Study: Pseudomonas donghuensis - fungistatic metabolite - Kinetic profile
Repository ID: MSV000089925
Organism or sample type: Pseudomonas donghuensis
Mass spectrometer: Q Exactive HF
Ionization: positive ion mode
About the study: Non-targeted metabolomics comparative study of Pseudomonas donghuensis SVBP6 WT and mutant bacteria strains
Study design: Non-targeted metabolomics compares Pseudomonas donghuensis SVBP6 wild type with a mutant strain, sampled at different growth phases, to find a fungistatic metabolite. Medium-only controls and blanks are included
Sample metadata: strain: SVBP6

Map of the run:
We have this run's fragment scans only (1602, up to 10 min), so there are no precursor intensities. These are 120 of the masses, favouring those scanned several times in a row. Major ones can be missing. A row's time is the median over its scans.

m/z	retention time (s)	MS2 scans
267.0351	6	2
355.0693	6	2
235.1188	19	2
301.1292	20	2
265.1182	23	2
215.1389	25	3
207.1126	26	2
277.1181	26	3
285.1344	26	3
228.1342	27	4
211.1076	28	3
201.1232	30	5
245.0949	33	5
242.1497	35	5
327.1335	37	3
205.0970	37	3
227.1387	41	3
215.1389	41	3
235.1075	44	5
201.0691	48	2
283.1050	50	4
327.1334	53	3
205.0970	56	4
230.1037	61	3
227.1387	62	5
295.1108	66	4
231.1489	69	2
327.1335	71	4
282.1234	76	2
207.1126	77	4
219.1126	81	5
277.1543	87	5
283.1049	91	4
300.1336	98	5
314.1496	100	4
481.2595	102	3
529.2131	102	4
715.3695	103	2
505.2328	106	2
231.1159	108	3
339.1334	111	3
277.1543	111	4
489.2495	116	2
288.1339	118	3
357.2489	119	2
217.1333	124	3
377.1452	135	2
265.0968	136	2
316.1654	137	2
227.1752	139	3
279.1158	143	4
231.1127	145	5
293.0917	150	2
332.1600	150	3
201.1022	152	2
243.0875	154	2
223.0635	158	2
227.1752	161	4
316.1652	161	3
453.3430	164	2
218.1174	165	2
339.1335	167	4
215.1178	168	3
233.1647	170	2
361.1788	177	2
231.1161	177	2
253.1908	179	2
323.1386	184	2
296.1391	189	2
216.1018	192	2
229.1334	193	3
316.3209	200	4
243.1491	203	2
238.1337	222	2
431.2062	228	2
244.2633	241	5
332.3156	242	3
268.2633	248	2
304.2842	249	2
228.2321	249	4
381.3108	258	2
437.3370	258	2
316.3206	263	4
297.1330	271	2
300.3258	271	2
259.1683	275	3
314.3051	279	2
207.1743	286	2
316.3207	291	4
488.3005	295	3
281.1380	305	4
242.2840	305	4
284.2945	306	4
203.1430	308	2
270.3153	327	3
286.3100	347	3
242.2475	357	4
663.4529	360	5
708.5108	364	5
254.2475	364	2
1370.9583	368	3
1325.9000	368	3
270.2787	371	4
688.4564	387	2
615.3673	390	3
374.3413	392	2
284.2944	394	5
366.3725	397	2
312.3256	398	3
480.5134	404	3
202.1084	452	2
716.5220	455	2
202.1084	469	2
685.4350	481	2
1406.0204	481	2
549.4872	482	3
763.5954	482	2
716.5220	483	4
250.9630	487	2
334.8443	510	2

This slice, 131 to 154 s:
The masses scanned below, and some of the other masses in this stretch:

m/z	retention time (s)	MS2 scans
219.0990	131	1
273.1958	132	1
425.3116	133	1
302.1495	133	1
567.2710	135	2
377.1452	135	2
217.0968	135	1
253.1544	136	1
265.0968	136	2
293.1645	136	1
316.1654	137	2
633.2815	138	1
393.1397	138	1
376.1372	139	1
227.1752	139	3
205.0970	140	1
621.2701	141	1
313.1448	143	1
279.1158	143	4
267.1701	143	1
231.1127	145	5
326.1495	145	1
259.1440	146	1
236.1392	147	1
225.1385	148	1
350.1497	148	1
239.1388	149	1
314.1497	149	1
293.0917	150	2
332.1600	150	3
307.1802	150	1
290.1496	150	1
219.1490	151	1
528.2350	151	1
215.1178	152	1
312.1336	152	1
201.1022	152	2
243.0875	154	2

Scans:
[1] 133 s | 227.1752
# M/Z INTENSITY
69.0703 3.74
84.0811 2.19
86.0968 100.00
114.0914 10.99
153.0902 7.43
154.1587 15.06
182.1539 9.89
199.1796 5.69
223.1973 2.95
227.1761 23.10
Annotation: Ion formula C12H23N2O2+; adduct and structure open. Estimated probability 1.00. Class: Carboxylic acids and derivatives.
Peaks: 227.1761 = C12H23N2O2+ (precursor) | 182.1539 = C11H20NO+ (loss of CH3NO) | 154.1587 = C10H20N+ (loss of C2H3NO2) | 153.0902 = C9H13O2+ (loss of C3H10N2) | 114.0914 = C6H12NO+ (loss of C6H11NO) | 86.0968 = C5H12N+ (loss of C7H11NO2)

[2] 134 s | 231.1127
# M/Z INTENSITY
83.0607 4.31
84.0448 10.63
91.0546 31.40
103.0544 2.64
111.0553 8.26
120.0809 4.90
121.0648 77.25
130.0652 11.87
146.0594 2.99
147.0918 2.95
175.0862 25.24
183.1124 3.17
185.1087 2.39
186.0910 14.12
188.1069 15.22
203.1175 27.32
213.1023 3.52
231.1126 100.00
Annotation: Ion formula C13H15N2O2+; adduct and structure open. Estimated probability 1.00.
Peaks: 231.1126 = C13H15N2O2+ (precursor) | 213.1023 = C13H13N2O+ (loss of H2O) | 203.1175 = C12H15N2O+ (loss of CO) | 188.1069 = C12H14NO+ (loss of HNCO) | 186.0910 = C12H12NO+ (loss of CH3NO) | 175.0862 = C10H11N2O+ (loss of C3H4O) | 130.0652 = C9H8N+ (loss of C4H7NO2) | 121.0648 = C8H9O+ (loss of C5H6N2O) | 120.0809 = C8H10N+ (loss of C5H5NO2) | 111.0553 = C5H7N2O+ (loss of C8H8O) | 91.0546 = C7H7+ (loss of C6H8N2O2) | 84.0448 = C4H6NO+ (loss of C9H9NO) | 83.0607 = C4H7N2+ (loss of C9H8O2)

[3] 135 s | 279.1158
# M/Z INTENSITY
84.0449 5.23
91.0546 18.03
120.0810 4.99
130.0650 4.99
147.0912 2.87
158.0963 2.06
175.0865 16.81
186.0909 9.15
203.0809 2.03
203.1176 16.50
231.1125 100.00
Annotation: Likely formula C14H18N2O2S ([M+H]+, ion C14H19N2O2S+). Estimated probability 1.00. Class: Carboxylic acids and derivatives.
Structure candidates for C14H18N2O2S [M+H]+, most likely first: 3-benzyl-6-(2-methylsulfanylethyl)piperazine-2,5-dione, CSCCC1NC(=O)C(Cc2ccccc2)NC1=O (in silico): 0.21 | something else: 0.79
Peaks: 231.1125 = C13H15N2O2+ (loss of CH4S) | 203.1176 = C12H15N2O+ (loss of C2H4OS) | 186.0909 = C12H12NO+ (loss of C2H7NOS) | 175.0865 = C10H11N2O+ (loss of C4H8OS) | 130.0650 = C9H8N+ (loss of C5H11NO2S) | 120.0810 = C8H10N+ (loss of C6H9NO2S) | 91.0546 = C7H7+ (loss of C7H12N2O2S) | 84.0449 = C4H6NO+ (loss of C10H13NOS)

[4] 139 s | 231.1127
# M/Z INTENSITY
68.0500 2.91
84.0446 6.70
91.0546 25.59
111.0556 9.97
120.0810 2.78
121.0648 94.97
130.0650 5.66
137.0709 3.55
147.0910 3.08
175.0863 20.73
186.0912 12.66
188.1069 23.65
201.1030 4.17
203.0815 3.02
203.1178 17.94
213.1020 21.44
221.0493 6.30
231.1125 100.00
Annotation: Ion formula C13H15N2O2+; adduct and structure open. Estimated probability 1.00.
Peaks: 231.1125 = C13H15N2O2+ (precursor) | 213.1020 = C13H13N2O+ (loss of H2O) | 203.1178 = C12H15N2O+ (loss of CO) | 201.1030 = C12H13N2O+ (loss of CH2O) | 188.1069 = C12H14NO+ (loss of HNCO) | 186.0912 = C12H12NO+ (loss of CH3NO) | 175.0863 = C10H11N2O+ (loss of C3H4O) | 130.0650 = C9H8N+ (loss of C4H7NO2) | 121.0648 = C8H9O+ (loss of C5H6N2O) | 111.0556 = C5H7N2O+ (loss of C8H8O) | 91.0546 = C7H7+ (loss of C6H8N2O2) | 84.0446 = C4H6NO+ (loss of C9H9NO)

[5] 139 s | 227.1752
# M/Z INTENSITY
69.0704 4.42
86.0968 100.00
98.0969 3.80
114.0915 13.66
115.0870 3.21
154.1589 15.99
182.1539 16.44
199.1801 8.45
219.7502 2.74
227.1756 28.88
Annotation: Ion formula C12H23N2O2+; adduct and structure open. Estimated probability 1.00. Class: Carboxylic acids and derivatives.
Peaks: 227.1756 = C12H23N2O2+ (precursor) | 199.1801 = C11H23N2O+ (loss of CO) | 182.1539 = C11H20NO+ (loss of CH3NO) | 154.1589 = C10H20N+ (loss of C2H3NO2) | 114.0915 = C6H12NO+ (loss of C6H11NO) | 86.0968 = C5H12N+ (loss of C7H11NO2) | 69.0704 = C5H9+ (loss of C7H14N2O2)

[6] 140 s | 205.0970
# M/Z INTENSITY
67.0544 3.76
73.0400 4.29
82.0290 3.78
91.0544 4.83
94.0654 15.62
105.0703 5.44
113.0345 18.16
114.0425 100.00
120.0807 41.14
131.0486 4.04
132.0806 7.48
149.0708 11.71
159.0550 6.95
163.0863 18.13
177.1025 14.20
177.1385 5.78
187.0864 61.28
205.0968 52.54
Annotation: Ion formula C11H13N2O2+; adduct and structure open. Estimated probability 1.00.
Peaks: 205.0968 = C11H13N2O2+ (precursor) | 187.0864 = C11H11N2O+ (loss of H2O) | 177.1025 = C10H13N2O+ (loss of CO) | 163.0863 = C9H11N2O+ (loss of C2H2O) | 159.0550 = C9H7N2O+ (loss of C2H6O) | 149.0708 = C8H9N2O+ (loss of C3H4O) | 132.0806 = C9H10N+ (loss of C2H3NO2) | 131.0486 = C9H7O+ (loss of C2H6N2O) | 120.0807 = C8H10N+ (loss of C3H3NO2) | 113.0345 = C4H5N2O2+ (loss of C7H8) | 105.0703 = C8H9+ (loss of C3H4N2O2) | 94.0654 = C6H8N+ (loss of C5H5NO2) | 91.0544 = C7H7+ (loss of C4H6N2O2) | 73.0400 = C2H5N2O+ (loss of C9H8O)

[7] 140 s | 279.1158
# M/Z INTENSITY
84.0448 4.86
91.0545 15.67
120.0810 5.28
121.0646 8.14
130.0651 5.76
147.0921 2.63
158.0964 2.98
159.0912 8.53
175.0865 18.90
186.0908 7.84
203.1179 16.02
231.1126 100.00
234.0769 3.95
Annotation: Likely formula C14H18N2O2S ([M+H]+, ion C14H19N2O2S+). Estimated probability 0.99. Class: Carboxylic acids and derivatives.
Structure candidates for C14H18N2O2S [M+H]+, most likely first: 3-benzyl-6-(2-methylsulfanylethyl)piperazine-2,5-dione, CSCCC1NC(=O)C(Cc2ccccc2)NC1=O (in silico): 0.21 | something else: 0.79
Peaks: 231.1126 = C13H15N2O2+ (loss of CH4S) | 203.1179 = C12H15N2O+ (loss of C2H4OS) | 186.0908 = C12H12NO+ (loss of C2H7NOS) | 175.0865 = C10H11N2O+ (loss of C4H8OS) | 159.0912 = C10H11N2+ (loss of C4H8O2S) | 130.0651 = C9H8N+ (loss of C5H11NO2S) | 121.0646 = C8H9O+ (loss of C6H10N2OS) | 120.0810 = C8H10N+ (loss of C6H9NO2S) | 91.0545 = C7H7+ (loss of C7H12N2O2S) | 84.0448 = C4H6NO+ (loss of C10H13NOS)

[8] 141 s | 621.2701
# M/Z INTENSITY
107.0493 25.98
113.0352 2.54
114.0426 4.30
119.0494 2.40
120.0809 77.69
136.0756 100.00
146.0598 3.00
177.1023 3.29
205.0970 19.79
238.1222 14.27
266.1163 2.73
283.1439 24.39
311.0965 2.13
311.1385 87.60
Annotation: Ion formula C36H37N4O6+; adduct and structure open. Estimated probability 0.99. Class: Carboxylic acids and derivatives.
Peaks: 311.1385 = C18H19N2O3+ | 283.1439 = C17H19N2O2+ | 238.1222 = C16H16NO+ | 205.0970 = C11H13N2O2+ | 136.0756 = C8H10NO+ | 120.0809 = C8H10N+ | 107.0493 = C7H7O+

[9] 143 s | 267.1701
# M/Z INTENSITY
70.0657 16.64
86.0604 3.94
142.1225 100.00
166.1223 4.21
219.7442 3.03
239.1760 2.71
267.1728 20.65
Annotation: Likely formula C14H22N2O3 ([M+H]+, ion C14H23N2O3+). Estimated probability 0.94. Class: Carboxylic acids and derivatives.
Peaks: 267.1728 = C14H23N2O3+ (precursor) | 166.1223 = C10H16NO+ (loss of C4H7NO2) | 142.1225 = C8H16NO+ (loss of C6H7NO2) | 70.0657 = C4H8N+ (loss of C10H15NO3)

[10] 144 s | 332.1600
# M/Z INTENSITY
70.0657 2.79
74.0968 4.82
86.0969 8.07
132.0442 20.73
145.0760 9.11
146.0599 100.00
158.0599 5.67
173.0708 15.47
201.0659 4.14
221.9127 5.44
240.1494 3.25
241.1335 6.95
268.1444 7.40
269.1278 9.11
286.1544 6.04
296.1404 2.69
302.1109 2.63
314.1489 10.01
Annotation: Likely formula C17H21N3O4 ([M+H]+, ion C17H22N3O4+). Estimated probability 0.98.
Structure candidates for C17H21N3O4 [M+H]+, most likely first: CC(C)CC1NC(=O)C2CC3(O)c4ccccc4NC3ON2C1=O (in silico): 0.06 | CC(C)CC1NC(=O)C2(O)CC3(O)c4ccccc4NC3N2C1=O (in silico): 0.05 | something else: 0.89
Peaks: 286.1544 = C16H20N3O2+ (loss of CH2O2) | 269.1278 = C16H17N2O2+ (loss of CH5NO2) | 268.1444 = C16H18N3O+ (loss of CH2O2 + H2O) | 241.1335 = C15H17N2O+ (loss of C2H5NO3) | 201.0659 = C11H9N2O2+ (loss of C6H13NO2) | 173.0708 = C10H9N2O+ (loss of C7H13NO3) | 158.0599 = C10H8NO+ (loss of C7H14N2O3) | 146.0599 = C9H8NO+ (loss of C8H14N2O3) | 145.0760 = C9H9N2+ (loss of C8H13NO4) | 132.0442 = C8H6NO+ | 86.0969 = C5H12N+ | 74.0968 = C4H12N+

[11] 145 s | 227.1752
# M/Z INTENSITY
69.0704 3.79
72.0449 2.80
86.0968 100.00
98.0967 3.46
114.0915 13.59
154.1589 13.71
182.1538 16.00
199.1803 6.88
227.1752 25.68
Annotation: Ion formula C12H23N2O2+; adduct and structure open. Estimated probability 1.00. Class: Carboxylic acids and derivatives.
Peaks: 227.1752 = C12H23N2O2+ (precursor) | 199.1803 = C11H23N2O+ (loss of CO) | 182.1538 = C11H20NO+ (loss of CH3NO) | 154.1589 = C10H20N+ (loss of C2H3NO2) | 114.0915 = C6H12NO+ (loss of C6H11NO) | 86.0968 = C5H12N+ (loss of C7H11NO2)

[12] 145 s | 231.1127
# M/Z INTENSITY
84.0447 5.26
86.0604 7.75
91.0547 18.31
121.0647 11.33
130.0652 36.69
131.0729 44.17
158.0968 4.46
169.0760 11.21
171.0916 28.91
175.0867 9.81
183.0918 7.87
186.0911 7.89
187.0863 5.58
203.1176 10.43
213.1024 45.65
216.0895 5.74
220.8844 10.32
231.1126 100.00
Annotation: Ion formula C13H15N2O2+; adduct and structure open. Estimated probability 0.99.
Peaks: 231.1126 = C13H15N2O2+ (precursor) | 216.0895 = C12H12N2O2+• | 213.1024 = C13H13N2O+ (loss of H2O) | 203.1176 = C12H15N2O+ (loss of CO) | 187.0863 = C11H11N2O+ (loss of C2H4O) | 186.0911 = C12H12NO+ (loss of CH3NO) | 183.0918 = C12H11N2+ (loss of CH4O2) | 175.0867 = C10H11N2O+ (loss of C3H4O) | 171.0916 = C11H11N2+ (loss of C2H4O2) | 169.0760 = C11H9N2+ (loss of C2H6O2) | 158.0968 = C11H12N+ (loss of C2H3NO2) | 131.0729 = C9H9N+• | 130.0652 = C9H8N+ (loss of C4H7NO2) | 121.0647 = C8H9O+ (loss of C5H6N2O) | 91.0547 = C7H7+ (loss of C6H8N2O2) | 86.0604 = C4H8NO+ (loss of C9H7NO) | 84.0447 = C4H6NO+ (loss of C9H9NO)

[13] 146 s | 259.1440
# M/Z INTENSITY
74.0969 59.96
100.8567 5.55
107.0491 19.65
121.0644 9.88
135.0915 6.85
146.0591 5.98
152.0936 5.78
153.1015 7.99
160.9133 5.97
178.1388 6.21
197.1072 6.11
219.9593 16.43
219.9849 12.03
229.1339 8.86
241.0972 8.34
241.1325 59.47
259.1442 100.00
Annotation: Tentative composition C15H19N2O2+. Estimated probability 0.75.
Peaks: 259.1442 = C15H19N2O2+ (precursor) | 229.1339 = C14H17N2O+ (loss of CH2O) | 197.1072 = C13H13N2+ (loss of C2H6O2) | 153.1015 = C8H13N2O+ (loss of C7H6O) | 135.0915 = C8H11N2+ (loss of C7H8O2) | 121.0644 = C8H9O+ (loss of C7H10N2O) | 107.0491 = C7H7O+ (loss of C8H12N2O) | 74.0969 = C4H12N+ (loss of C11H7NO2)

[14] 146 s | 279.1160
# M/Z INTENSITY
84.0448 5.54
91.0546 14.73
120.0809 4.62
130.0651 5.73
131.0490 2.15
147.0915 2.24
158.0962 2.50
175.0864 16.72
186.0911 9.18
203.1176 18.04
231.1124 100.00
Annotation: Likely formula C14H18N2O2S ([M+H]+, ion C14H19N2O2S+). Estimated probability 1.00. Class: Carboxylic acids and derivatives.
Structure candidates for C14H18N2O2S [M+H]+, most likely first: 3-benzyl-6-(2-methylsulfanylethyl)piperazine-2,5-dione, CSCCC1NC(=O)C(Cc2ccccc2)NC1=O (in silico): 0.21 | something else: 0.79
Peaks: 231.1124 = C13H15N2O2+ (loss of CH4S) | 203.1176 = C12H15N2O+ (loss of C2H4OS) | 186.0911 = C12H12NO+ (loss of C2H7NOS) | 175.0864 = C10H11N2O+ (loss of C4H8OS) | 130.0651 = C9H8N+ (loss of C5H11NO2S) | 120.0809 = C8H10N+ (loss of C6H9NO2S) | 91.0546 = C7H7+ (loss of C7H12N2O2S) | 84.0448 = C4H6NO+ (loss of C10H13NOS)

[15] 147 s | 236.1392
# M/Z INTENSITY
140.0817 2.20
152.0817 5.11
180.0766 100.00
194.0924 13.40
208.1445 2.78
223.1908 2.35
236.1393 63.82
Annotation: Ion formula C12H18N3O2+; adduct and structure open. Estimated probability 0.97.
Peaks: 236.1393 = C12H18N3O2+ (precursor) | 194.0924 = C9H12N3O2+ (loss of C3H6) | 180.0766 = C8H10N3O2+ (loss of C4H8) | 152.0817 = C7H10N3O+ (loss of C5H8O)

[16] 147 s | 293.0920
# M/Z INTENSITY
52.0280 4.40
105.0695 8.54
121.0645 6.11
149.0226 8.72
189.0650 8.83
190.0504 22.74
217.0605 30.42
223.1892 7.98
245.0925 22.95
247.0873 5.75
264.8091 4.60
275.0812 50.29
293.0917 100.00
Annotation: Likely formula C17H12N2O3 ([M+H]+, ion C17H13N2O3+). Estimated probability 0.79.
Structure candidates for C17H12N2O3 [M+H]+, most likely first: 3-hydroxy-4-phenyldiazenylnaphthalene-2-carboxylic acid, O=C(O)c1cc2ccccc2c(N=Nc2ccccc2)c1O: 0.16 | something else: 0.84
Peaks: 293.0917 = C17H13N2O3+ (precursor) | 275.0812 = C17H11N2O2+ (loss of H2O) | 247.0873 = C16H11N2O+ (loss of CH2O2) | 217.0605 = C11H9N2O3+ (loss of C6H4) | 190.0504 = C10H8NO3+ (loss of C7H5N) | 189.0650 = C10H9N2O2+ (loss of C7H4O) | 149.0226 = C8H5O3+ (loss of C9H8N2)

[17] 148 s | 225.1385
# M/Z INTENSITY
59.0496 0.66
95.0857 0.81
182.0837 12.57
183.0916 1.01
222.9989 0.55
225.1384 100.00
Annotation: Likely formula C15H16N2 ([M+H]+, ion C15H17N2+). Estimated probability 0.97.
Structure candidates for C15H16N2 [M+H]+, most likely first: 1-butyl-9H-pyrido[3,4-b]indole, CCCCc1nccc2c1[nH]c1ccccc12: 0.22 | 1-(2-methylpropyl)-9H-pyrido[3,4-b]indole, CC(C)Cc1nccc2c1[nH]c1ccccc12: 0.17 | Marinoquinoline B, CC(C)Cc1nc2ccccc2c2cc[nH]c12: 0.06 | something else: 0.55
Peaks: 225.1384 = C15H17N2+ (precursor) | 183.0916 = C12H11N2+ (loss of C3H6) | 182.0837 = C12H10N2+• | 95.0857 = C7H11+ (loss of C8H6N2)

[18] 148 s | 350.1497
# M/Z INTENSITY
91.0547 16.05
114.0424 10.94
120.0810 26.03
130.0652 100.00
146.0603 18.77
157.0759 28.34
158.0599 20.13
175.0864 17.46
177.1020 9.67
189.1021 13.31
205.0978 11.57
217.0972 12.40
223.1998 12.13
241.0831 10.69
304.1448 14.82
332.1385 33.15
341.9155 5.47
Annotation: Tentatively O=C1NC(Cc2ccccc2)C(=O)N2C1CC1(O)c3ccccc3NC21 or a related isomer (C20H19N3O3, [M+H]+). Estimated probability 0.52.
Structure candidates for C20H19N3O3 [M+H]+, most likely first: O=C1NC(Cc2ccccc2)C(=O)N2C1CC1(O)c3ccccc3NC21: 0.31 | O=C1NC(Cc2cn(O)c3ccccc23)C(=O)NC1Cc1ccccc1: 0.06 | something else: 0.63
Peaks: 304.1448 = C19H18N3O+ (loss of CH2O2) | 217.0972 = C12H13N2O2+ (loss of C8H7NO) | 205.0978 = C11H13N2O2+ (loss of C9H7NO) | 189.1021 = C11H13N2O+ (loss of C9H7NO2) | 177.1020 = C10H13N2O+ (loss of C10H7NO2) | 175.0864 = C10H11N2O+ (loss of C10H9NO2) | 158.0599 = C10H8NO+ (loss of C10H12N2O2) | 157.0759 = C10H9N2+ (loss of C10H11NO3) | 146.0603 = C9H8NO+ | 130.0652 = C9H8N+ | 120.0810 = C8H10N+ | 91.0547 = C7H7+

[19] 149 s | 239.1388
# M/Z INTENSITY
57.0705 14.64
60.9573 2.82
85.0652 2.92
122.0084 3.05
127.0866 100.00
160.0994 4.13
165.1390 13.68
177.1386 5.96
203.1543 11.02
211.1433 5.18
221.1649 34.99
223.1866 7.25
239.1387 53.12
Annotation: Ion formula C12H19N2O3+; adduct and structure open. Estimated probability 0.97.
Peaks: 239.1387 = C12H19N2O3+ (precursor) | 211.1433 = C11H19N2O2+ (loss of CO) | 177.1386 = C11H17N2+ (loss of CH2O3) | 165.1390 = C10H17N2+ (loss of C2H2O3) | 127.0866 = C6H11N2O+ (loss of C6H8O2) | 57.0705 = C4H9+ (loss of C8H10N2O3)

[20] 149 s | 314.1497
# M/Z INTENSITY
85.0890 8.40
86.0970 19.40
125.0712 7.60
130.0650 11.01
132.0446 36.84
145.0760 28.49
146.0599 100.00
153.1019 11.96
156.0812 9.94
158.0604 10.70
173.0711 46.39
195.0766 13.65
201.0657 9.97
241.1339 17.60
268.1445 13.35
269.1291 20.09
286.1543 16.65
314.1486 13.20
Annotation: Comes out with scan 10, and the two masses fit one molecule, C17H21N3O4, as [M+H]+ there and [M+H-H2O]+ here. So this ion is probably C17H20N3O3+.
Peaks: 314.1486 = C17H20N3O3+ (precursor) | 286.1543 = C16H20N3O2+ (loss of CO) | 269.1291 = C16H17N2O2+ (loss of CH3NO) | 268.1445 = C16H18N3O+ (loss of CH2O2) | 241.1339 = C15H17N2O+ (loss of C2H3NO2) | 201.0657 = C11H9N2O2+ (loss of C6H11NO) | 195.0766 = C9H11N2O3+ (loss of C8H9N) | 173.0711 = C10H9N2O+ (loss of C7H11NO2) | 158.0604 = C10H8NO+ (loss of C7H12N2O2) | 156.0812 = C11H10N+ (loss of C6H10N2O3) | 153.1019 = C8H13N2O+ (loss of C9H7NO2) | 146.0599 = C9H8NO+ (loss of C8H12N2O2) | 145.0760 = C9H9N2+ (loss of C8H11NO3) | 132.0446 = C8H6NO+ (loss of C9H14N2O2) | 130.0650 = C9H8N+ (loss of C8H12N2O3) | 125.0712 = C6H9N2O+ (loss of C11H11NO2) | 86.0970 = C5H12N+

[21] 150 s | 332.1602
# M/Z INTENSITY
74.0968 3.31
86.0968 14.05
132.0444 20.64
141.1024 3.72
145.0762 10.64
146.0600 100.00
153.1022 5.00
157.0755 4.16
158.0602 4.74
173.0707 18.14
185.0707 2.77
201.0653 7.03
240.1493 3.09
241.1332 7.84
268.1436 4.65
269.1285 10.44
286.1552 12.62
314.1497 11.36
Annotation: Likely formula C17H21N3O4 ([M+H]+, ion C17H22N3O4+). Estimated probability 0.97.
Structure candidates for C17H21N3O4 [M+H]+, most likely first: CC(C)CC1NC(=O)C2CC3(O)c4ccccc4NC3ON2C1=O (in silico): 0.06 | CC(C)CC1NC(=O)C2(O)CC3(O)c4ccccc4NC3N2C1=O (in silico): 0.05 | something else: 0.89
Peaks: 314.1497 = C17H20N3O3+ (loss of H2O) | 286.1552 = C16H20N3O2+ (loss of CH2O2) | 269.1285 = C16H17N2O2+ (loss of CH5NO2) | 268.1436 = C16H18N3O+ (loss of CH2O2 + H2O) | 241.1332 = C15H17N2O+ (loss of C2H5NO3) | 201.0653 = C11H9N2O2+ (loss of C6H13NO2) | 173.0707 = C10H9N2O+ (loss of C7H13NO3) | 158.0602 = C10H8NO+ (loss of C7H14N2O3) | 157.0755 = C10H9N2+ (loss of C7H13NO4) | 153.1022 = C8H13N2O+ (loss of C9H9NO3) | 146.0600 = C9H8NO+ (loss of C8H14N2O3) | 145.0762 = C9H9N2+ (loss of C8H13NO4) | 132.0444 = C8H6NO+ | 86.0968 = C5H12N+

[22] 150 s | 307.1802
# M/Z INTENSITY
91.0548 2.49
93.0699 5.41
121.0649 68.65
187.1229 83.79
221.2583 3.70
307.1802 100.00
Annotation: Ion formula C20H23N2O+; adduct and structure open. Estimated probability 0.99.
Peaks: 307.1802 = C20H23N2O+ (precursor) | 187.1229 = C12H15N2+ (loss of C8H8O) | 121.0649 = C8H9O+ (loss of C12H14N2) | 93.0699 = C7H9+

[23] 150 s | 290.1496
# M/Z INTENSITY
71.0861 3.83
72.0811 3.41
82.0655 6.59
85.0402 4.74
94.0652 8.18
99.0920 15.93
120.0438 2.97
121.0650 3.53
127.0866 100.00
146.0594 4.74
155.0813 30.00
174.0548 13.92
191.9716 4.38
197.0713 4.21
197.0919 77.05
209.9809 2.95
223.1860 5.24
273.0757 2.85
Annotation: Likely formula C15H19N3O3 ([M+H]+, ion C15H20N3O3+). Estimated probability 0.96.
Peaks: 197.0919 = C9H13N2O3+ (loss of C6H7N) | 197.0713 = C12H9N2O+ | 174.0548 = C10H8NO2+ (loss of C5H12N2O) | 155.0813 = C7H11N2O2+ (loss of C8H9NO) | 146.0594 = C9H8NO+ (loss of C6H12N2O2) | 127.0866 = C6H11N2O+ (loss of C9H9NO2) | 99.0920 = C5H11N2+ (loss of C10H9NO3) | 94.0652 = C6H8N+ (loss of C9H12N2O3) | 85.0402 = C3H5N2O+ | 82.0655 = C5H8N+

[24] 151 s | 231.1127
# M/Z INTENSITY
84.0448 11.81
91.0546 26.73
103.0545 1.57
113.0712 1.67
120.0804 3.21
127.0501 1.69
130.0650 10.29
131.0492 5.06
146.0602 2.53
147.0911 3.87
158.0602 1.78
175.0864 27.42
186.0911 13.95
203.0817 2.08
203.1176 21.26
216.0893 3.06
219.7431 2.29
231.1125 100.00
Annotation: Ion formula C13H15N2O2+; adduct and structure open. Estimated probability 0.99.
Structure candidates, most likely first: 3-benzyl-6-(2-hydroxyethyl)piperazine-2,5-dione, O=C1NC(Cc2ccccc2)C(=O)NC1CCO as [M+H-H2O]+: 0.12 | O=C1NC2CCC(=O)N2C1Cc1ccccc1 as [M+H]+: 0.06 | something else: 0.82
Peaks: 231.1125 = C13H15N2O2+ (precursor) | 216.0893 = C12H12N2O2+• | 203.1176 = C12H15N2O+ (loss of CO) | 203.0817 = C11H11N2O2+ (loss of C2H4) | 186.0911 = C12H12NO+ (loss of CH3NO) | 175.0864 = C10H11N2O+ (loss of C3H4O) | 158.0602 = C10H8NO+ (loss of C3H7NO) | 147.0911 = C9H11N2+ (loss of C4H4O2) | 146.0602 = C9H8NO+ (loss of C4H7NO) | 131.0492 = C9H7O+ (loss of C4H8N2O) | 130.0650 = C9H8N+ (loss of C4H7NO2) | 127.0501 = C5H7N2O2+ (loss of C8H8) | 120.0804 = C8H10N+ (loss of C5H5NO2) | 113.0712 = C5H9N2O+ (loss of C8H6O) | 103.0545 = C8H7+ (loss of C5H8N2O2) | 91.0546 = C7H7+ (loss of C6H8N2O2) | 84.0448 = C4H6NO+ (loss of C9H9NO)

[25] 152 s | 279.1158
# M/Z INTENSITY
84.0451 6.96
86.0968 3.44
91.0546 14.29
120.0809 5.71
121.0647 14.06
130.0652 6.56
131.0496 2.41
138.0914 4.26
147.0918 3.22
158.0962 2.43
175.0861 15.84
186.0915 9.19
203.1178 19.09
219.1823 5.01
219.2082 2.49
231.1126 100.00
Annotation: Likely formula C14H18N2O2S ([M+H]+, ion C14H19N2O2S+). Estimated probability 0.98. Class: Carboxylic acids and derivatives.
Structure candidates for C14H18N2O2S [M+H]+, most likely first: 3-benzyl-6-(2-methylsulfanylethyl)piperazine-2,5-dione, CSCCC1NC(=O)C(Cc2ccccc2)NC1=O (in silico): 0.21 | something else: 0.79
Peaks: 231.1126 = C13H15N2O2+ (loss of CH4S) | 203.1178 = C12H15N2O+ (loss of C2H4OS) | 186.0915 = C12H12NO+ (loss of C2H7NOS) | 175.0861 = C10H11N2O+ (loss of C4H8OS) | 138.0914 = C8H12NO+ (loss of C6H7NOS) | 130.0652 = C9H8N+ (loss of C5H11NO2S) | 121.0647 = C8H9O+ (loss of C6H10N2OS) | 120.0809 = C8H10N+ (loss of C6H9NO2S) | 91.0546 = C7H7+ (loss of C7H12N2O2S) | 84.0451 = C4H6NO+ (loss of C10H13NOS)

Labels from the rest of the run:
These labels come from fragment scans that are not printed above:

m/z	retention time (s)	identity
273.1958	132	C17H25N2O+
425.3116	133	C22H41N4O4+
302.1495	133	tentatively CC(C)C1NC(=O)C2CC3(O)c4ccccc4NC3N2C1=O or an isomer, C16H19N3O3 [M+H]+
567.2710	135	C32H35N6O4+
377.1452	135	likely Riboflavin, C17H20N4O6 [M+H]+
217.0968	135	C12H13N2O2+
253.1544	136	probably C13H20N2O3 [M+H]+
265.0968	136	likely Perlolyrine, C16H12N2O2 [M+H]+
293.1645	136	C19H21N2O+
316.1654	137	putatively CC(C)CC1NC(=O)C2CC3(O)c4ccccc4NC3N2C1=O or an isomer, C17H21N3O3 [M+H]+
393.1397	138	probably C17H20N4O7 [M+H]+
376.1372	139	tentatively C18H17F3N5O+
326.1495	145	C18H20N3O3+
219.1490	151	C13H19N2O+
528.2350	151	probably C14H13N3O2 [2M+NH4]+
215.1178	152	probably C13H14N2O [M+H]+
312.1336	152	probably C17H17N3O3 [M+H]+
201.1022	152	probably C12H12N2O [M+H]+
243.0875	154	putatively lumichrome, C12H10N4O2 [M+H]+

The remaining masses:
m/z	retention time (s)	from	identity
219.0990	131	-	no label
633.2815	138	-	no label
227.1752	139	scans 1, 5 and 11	C12H23N2O2+
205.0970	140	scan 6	C11H13N2O2+
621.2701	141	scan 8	C36H37N4O6+
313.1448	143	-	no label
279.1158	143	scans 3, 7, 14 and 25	probably C14H18N2O2S [M+H]+
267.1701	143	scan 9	probably C14H22N2O3 [M+H]+
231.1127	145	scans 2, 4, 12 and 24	C13H15N2O2+
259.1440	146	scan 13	tentatively C15H19N2O2+
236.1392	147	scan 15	C12H18N3O2+
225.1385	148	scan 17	probably C15H16N2 [M+H]+
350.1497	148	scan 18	tentatively O=C1NC(Cc2ccccc2)C(=O)N2C1CC1(O)c3ccccc3NC21 or an isomer, C20H19N3O3 [M+H]+
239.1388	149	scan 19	C12H19N2O3+
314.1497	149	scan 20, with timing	probably [M+H-H2O]+ of the molecule that gives 332.1600 (C17H21N3O4)
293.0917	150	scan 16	probably C17H12N2O3 [M+H]+
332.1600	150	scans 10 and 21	probably C17H21N3O4 [M+H]+
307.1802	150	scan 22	C20H23N2O+
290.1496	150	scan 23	probably C15H19N3O3 [M+H]+

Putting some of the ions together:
- At 150 s, 2 masses probably come from one molecule, C17H21N3O4: 332.1600 [M+H]+ and 314.1497 [M+H-H2O]+.